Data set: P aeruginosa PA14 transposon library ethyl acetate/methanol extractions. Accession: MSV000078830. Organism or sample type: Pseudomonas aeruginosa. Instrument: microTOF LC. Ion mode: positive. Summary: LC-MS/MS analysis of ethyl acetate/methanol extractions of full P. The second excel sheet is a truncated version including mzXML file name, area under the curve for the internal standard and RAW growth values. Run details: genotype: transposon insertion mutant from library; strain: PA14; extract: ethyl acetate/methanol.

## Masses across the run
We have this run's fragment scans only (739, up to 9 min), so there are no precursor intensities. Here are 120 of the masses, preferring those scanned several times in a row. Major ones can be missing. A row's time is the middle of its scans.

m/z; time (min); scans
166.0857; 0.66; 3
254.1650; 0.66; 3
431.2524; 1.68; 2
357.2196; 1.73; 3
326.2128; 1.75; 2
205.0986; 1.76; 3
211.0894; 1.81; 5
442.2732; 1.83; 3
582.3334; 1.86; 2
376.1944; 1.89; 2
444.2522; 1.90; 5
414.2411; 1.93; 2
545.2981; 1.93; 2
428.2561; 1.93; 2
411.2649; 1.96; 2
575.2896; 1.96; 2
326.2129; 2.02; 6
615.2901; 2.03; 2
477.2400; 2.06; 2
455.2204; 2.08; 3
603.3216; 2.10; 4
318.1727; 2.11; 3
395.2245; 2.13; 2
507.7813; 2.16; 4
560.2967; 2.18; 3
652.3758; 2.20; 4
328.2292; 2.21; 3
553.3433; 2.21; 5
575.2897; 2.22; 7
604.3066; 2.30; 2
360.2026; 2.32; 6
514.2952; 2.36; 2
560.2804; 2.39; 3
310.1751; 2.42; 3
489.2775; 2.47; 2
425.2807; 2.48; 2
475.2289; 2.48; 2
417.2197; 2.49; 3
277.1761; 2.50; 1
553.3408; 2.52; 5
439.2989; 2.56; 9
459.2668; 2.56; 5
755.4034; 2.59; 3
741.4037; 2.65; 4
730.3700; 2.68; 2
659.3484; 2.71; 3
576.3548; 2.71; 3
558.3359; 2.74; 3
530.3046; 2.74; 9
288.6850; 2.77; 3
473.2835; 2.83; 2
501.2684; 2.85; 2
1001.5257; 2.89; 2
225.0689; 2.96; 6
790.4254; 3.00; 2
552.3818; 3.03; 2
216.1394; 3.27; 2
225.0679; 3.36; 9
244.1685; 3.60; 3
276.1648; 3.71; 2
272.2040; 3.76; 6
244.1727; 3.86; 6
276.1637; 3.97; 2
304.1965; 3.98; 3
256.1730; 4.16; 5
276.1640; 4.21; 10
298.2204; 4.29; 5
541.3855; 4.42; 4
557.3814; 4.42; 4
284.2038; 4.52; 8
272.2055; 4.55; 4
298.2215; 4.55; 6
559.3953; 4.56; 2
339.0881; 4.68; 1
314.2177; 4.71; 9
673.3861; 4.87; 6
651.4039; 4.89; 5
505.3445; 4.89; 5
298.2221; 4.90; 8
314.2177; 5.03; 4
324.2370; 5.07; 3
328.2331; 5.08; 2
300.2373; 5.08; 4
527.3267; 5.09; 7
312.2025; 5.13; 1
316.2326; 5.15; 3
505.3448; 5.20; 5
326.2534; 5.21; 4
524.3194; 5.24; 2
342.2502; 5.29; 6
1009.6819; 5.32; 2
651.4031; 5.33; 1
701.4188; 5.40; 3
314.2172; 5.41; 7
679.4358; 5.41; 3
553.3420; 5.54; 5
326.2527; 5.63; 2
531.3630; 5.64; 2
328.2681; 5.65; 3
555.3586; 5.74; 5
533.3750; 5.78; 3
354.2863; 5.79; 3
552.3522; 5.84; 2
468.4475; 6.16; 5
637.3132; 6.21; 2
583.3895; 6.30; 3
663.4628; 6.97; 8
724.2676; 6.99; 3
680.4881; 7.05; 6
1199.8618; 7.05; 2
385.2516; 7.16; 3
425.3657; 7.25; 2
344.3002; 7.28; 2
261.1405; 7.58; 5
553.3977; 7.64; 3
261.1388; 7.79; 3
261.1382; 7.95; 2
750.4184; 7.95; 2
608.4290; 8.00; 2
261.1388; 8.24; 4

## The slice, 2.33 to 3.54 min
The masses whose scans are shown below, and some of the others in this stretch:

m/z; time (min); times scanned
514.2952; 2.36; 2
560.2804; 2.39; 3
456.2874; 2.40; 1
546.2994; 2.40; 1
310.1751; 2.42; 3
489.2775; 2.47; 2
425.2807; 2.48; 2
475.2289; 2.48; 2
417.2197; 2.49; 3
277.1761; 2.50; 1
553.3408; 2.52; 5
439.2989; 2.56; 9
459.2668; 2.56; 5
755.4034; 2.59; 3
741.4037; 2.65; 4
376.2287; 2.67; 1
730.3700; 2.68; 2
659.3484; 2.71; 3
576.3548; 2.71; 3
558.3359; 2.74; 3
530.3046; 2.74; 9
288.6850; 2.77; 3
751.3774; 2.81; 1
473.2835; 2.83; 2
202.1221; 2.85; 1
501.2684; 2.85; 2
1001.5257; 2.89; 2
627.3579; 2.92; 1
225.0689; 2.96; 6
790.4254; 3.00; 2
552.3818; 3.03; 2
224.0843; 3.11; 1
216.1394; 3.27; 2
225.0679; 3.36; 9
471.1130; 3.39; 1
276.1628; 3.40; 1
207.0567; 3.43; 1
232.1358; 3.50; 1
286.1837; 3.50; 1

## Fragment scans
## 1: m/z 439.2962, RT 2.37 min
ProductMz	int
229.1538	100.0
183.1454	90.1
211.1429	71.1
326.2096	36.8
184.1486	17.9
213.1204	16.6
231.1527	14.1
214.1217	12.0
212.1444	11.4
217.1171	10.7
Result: Likely formula C22H38N4O5 ([M+H]+, ion C22H39N4O5+). Class: Polypeptides. A better scan would help confirm this.
Structure candidates for C22H38N4O5 [M+H]+, most likely first: CCC(C)C(N)C(=O)N1CCCC1C(=O)NC(CC(C)C)C(=O)N1CCCC1C(=O)O (in silico), p=0.06; CC(C)CC(N)C(=O)N1CCCC1C(=O)NC(CC(C)C)C(=O)N1CCCC1C(=O)O (in silico), p=0.05; CCC(C)C(NC(=O)C1CCCN1C(=O)C(N)CC(C)C)C(=O)N1CCCC1C(=O)O (in silico), p=0.03; none of these, p=0.86
Peak assignments: 229.1538 C11H21N2O3+; 217.1171 C9H17N2O4+; 214.1217 C14H16NO+; 213.1204 C5H17N4O5+; 211.1429 C11H19N2O2+

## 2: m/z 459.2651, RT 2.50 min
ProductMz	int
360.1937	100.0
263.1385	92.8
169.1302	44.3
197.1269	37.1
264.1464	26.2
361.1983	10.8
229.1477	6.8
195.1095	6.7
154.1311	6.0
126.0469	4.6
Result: Best ion formula, uncertain: C24H35N4O5+. A better scan would help confirm this.
Peak assignments: 360.1937 C19H26N3O4+; 263.1385 C14H19N2O3+; 197.1269 C10H17N2O2+; 195.1095 C5H15N4O4+

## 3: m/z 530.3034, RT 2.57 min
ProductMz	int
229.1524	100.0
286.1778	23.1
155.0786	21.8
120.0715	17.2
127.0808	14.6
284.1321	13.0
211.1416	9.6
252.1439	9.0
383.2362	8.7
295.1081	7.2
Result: [M+H]+ of C27H39N5O6; a weak lead is CCC(C)C(NC(=O)C1CCCN1C(=O)CNC(=O)C1CCCN1C(=O)C(N)Cc1ccccc1)C(=O)O or something close to it. Class: Polypeptides. A better scan would help confirm this.
Structure candidates for C27H39N5O6 [M+H]+, most likely first: CCC(C)C(NC(=O)C1CCCN1C(=O)CNC(=O)C1CCCN1C(=O)C(N)Cc1ccccc1)C(=O)O, p=0.29; CC(C)CC(NC(=O)C1CCCN1C(=O)CNC(=O)C1CCCN1C(=O)C(N)Cc1ccccc1)C(=O)O (in silico), p=0.07; CCC(C)C(NC(=O)C1CCCN1C(=O)C(Cc1ccccc1)NC(=O)C1CCCN1C(=O)CN)C(=O)O, p=0.03; none of these, p=0.61
Peak assignments: 295.1081 C17H15N2O3+; 229.1524 C11H21N2O3+

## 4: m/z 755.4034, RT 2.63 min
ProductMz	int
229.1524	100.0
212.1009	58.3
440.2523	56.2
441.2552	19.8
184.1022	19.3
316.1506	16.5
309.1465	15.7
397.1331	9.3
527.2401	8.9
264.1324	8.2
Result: Likely formula C33H54N8O12 ([M+H]+, ion C33H55N8O12+).

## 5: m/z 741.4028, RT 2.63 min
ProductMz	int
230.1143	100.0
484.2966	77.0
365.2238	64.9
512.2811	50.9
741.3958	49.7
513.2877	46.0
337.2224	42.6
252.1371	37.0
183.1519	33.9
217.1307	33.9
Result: [M+H]+ of C36H52N8O9; a weak lead is CCC(C)C(NC(=O)C1CCCN1C(=O)CNC(=O)C1CCCN1C(=O)C(N)Cc1ccccc1)C(=O)N1CCCC1C(=O)NC(CC(N)=O)C(=O)O or something close to it.
Peak assignments: 741.3958 precursor; 217.1307 C8H17N4O3+

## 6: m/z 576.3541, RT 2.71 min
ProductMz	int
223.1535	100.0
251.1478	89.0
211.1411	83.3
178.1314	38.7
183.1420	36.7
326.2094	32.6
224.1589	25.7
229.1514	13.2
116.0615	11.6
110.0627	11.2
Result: Likely formula C28H45N7O6 ([M+H]+, ion C28H46N7O6+). A better scan would help confirm this.
Structure candidates for C28H45N7O6 [M+H]+, most likely first: CC(C)CC(NC(=O)C1CCCN1C(=O)C(CC(C)C)NC(=O)C(N)Cc1cnc[nH]1)C(=O)N1CCCC1C(=O)O, p=0.28; CCC(C)C(NC(=O)C1CCCN1C(=O)C(NC(=O)C(N)Cc1cnc[nH]1)C(C)CC)C(=O)N1CCCC1C(=O)O (in silico), p=0.03; none of these, p=0.69
Peak assignments: 211.1411 C6H19N4O4+

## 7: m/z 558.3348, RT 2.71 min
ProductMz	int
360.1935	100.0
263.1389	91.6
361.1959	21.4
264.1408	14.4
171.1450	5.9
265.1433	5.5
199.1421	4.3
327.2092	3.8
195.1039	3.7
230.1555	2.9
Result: [M+H]+ of C29H43N5O6; probably CC(C)C(N)C(=O)NC(C(=O)N1CCCC1C(=O)N1CCCC1C(=O)NC(Cc1ccccc1)C(=O)O)C(C)C or a near isomer. Class: Polypeptides.
Peak assignments: 360.1935 C19H26N3O4+; 263.1389 C14H19N2O3+

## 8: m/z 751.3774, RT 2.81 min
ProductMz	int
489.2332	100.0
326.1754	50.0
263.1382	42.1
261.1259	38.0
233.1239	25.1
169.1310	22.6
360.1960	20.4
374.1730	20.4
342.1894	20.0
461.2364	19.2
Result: [M+H]+ of C38H50N6O10; a weak lead is CC(C)C(NC(=O)C1CCCN1C(=O)C(N)Cc1ccc(O)cc1)C(=O)NC(CCC(=O)O)C(=O)N1CCCC1C(=O)NC(Cc1ccccc1)C(=O)O or something close to it.
Peak assignments: 326.1754 C20H24NO3+; 263.1382 C14H19N2O3+; 233.1239 C8H17N4O4+

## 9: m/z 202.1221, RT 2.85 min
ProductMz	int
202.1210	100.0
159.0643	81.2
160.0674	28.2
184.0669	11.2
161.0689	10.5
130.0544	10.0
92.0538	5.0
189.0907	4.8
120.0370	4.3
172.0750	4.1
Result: Best ion formula, uncertain: C13H16NO+. A better scan would help confirm this. Some main peaks are unassigned, so the spectrum may be mixed.

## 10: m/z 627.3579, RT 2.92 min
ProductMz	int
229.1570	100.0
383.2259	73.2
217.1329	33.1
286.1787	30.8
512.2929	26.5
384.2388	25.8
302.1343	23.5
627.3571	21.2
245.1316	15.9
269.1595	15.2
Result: Best ion formula, uncertain: C32H47N6O7+. A better scan would help confirm this.
Structure candidates for C32H46N6O7 [M+H]+, most likely first: Isoleucine, L-prolyl-phenylalanyl-prolylglycyl-prolyl-, CCC(C)C(NC(=O)C1CCCN1C(=O)CNC(=O)C1CCCN1C(=O)C(Cc1ccccc1)NC(=O)C1CCCN1)C(=O)O, p=0.30; none of these, p=0.70
Peak assignments: 627.3571 precursor; 302.1343 C12H20N3O6+; 245.1316 C19H17+; 217.1329 C13H17N2O+

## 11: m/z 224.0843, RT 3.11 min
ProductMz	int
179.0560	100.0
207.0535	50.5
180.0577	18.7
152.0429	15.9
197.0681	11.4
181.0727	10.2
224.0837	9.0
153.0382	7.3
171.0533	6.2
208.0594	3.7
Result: Best ion formula, uncertain: C13H10N3O+. A better scan would help confirm this. Some main peaks are unassigned, so the spectrum may be mixed.

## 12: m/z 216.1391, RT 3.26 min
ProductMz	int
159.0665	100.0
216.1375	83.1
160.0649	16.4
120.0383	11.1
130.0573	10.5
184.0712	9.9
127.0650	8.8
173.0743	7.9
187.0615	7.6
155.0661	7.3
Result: Likely formula C14H17NO ([M+H]+, ion C14H18NO+). A better scan would help confirm this.

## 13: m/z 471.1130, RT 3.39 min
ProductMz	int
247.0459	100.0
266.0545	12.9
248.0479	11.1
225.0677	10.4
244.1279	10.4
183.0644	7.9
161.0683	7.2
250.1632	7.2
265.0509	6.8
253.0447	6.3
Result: Best ion formula, uncertain: C26H16N4NaO4+. A better scan would help confirm this.

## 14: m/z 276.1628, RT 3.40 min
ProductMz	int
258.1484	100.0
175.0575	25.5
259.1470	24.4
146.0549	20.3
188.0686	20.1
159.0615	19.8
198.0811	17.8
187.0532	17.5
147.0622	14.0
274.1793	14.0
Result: Best ion formula, uncertain: C16H22NO3+. A better scan would help confirm this. Some main peaks are unassigned, so the spectrum may be mixed.

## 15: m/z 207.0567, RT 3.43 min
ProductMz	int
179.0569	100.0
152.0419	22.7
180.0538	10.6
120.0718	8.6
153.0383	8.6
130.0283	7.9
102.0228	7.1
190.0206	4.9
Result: Best ion formula, uncertain: C13H7N2O+. A better scan would help confirm this. Some main peaks are unassigned, so the spectrum may be mixed.

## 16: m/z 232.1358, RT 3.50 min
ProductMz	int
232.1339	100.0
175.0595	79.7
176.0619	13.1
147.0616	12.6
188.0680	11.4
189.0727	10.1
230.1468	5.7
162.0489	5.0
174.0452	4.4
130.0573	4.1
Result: Best ion formula, uncertain: C14H18NO2+. A better scan would help confirm this. Some main peaks are unassigned, so the spectrum may be mixed.

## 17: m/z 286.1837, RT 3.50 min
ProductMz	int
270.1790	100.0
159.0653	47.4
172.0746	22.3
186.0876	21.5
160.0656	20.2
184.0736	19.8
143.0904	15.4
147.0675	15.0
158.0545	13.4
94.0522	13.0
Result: Best ion formula, uncertain: C18H24NO2+. A better scan would help confirm this. Some main peaks are unassigned, so the spectrum may be mixed.

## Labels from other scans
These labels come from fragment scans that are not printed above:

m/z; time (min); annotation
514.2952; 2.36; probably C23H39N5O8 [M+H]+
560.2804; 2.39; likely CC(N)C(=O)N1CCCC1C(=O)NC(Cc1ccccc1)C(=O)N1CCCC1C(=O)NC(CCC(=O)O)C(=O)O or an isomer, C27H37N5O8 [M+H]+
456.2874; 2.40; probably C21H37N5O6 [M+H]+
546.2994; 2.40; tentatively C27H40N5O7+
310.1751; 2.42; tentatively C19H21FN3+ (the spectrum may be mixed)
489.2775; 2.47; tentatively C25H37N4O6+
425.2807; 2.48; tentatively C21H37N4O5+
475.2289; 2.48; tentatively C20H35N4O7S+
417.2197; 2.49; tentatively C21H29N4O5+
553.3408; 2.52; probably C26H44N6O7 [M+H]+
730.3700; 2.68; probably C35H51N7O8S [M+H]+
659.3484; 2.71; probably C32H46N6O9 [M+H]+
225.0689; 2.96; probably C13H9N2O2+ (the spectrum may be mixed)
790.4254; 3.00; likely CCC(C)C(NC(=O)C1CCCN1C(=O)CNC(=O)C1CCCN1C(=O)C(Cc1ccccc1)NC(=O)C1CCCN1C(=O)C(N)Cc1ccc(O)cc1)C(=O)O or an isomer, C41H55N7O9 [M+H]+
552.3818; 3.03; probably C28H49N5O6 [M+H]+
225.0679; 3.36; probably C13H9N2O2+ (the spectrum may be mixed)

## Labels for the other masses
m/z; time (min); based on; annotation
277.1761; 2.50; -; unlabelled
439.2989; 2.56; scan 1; probably C22H38N4O5 [M+H]+
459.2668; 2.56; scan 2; tentatively C24H35N4O5+
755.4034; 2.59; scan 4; probably C33H54N8O12 [M+H]+
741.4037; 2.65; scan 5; tentatively CCC(C)C(NC(=O)C1CCCN1C(=O)CNC(=O)C1CCCN1C(=O)C(N)Cc1ccccc1)C(=O)N1CCCC1C(=O)NC(CC(N)=O)C(=O)O or an isomer, C36H52N8O9 [M+H]+
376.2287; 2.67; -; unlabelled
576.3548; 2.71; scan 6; probably C28H45N7O6 [M+H]+
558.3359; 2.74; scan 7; likely CC(C)C(N)C(=O)NC(C(=O)N1CCCC1C(=O)N1CCCC1C(=O)NC(Cc1ccccc1)C(=O)O)C(C)C or an isomer, C29H43N5O6 [M+H]+
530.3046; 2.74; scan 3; tentatively CCC(C)C(NC(=O)C1CCCN1C(=O)CNC(=O)C1CCCN1C(=O)C(N)Cc1ccccc1)C(=O)O or an isomer, C27H39N5O6 [M+H]+
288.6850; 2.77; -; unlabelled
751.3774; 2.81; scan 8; tentatively CC(C)C(NC(=O)C1CCCN1C(=O)C(N)Cc1ccc(O)cc1)C(=O)NC(CCC(=O)O)C(=O)N1CCCC1C(=O)NC(Cc1ccccc1)C(=O)O or an isomer, C38H50N6O10 [M+H]+
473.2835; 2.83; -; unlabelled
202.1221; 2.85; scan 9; tentatively C13H16NO+ (the spectrum may be mixed)
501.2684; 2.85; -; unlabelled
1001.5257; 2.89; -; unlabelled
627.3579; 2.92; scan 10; tentatively C32H47N6O7+
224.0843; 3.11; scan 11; tentatively C13H10N3O+ (the spectrum may be mixed)
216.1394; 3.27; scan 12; probably C14H17NO [M+H]+
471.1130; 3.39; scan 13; tentatively C26H16N4NaO4+
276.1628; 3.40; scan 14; tentatively C16H22NO3+ (the spectrum may be mixed)
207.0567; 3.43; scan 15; tentatively C13H7N2O+ (the spectrum may be mixed)
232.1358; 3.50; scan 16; tentatively C14H18NO2+ (the spectrum may be mixed)
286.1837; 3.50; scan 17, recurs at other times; tentatively C18H24NO2+ (the spectrum may be mixed) (perhaps background, or a peak's tail)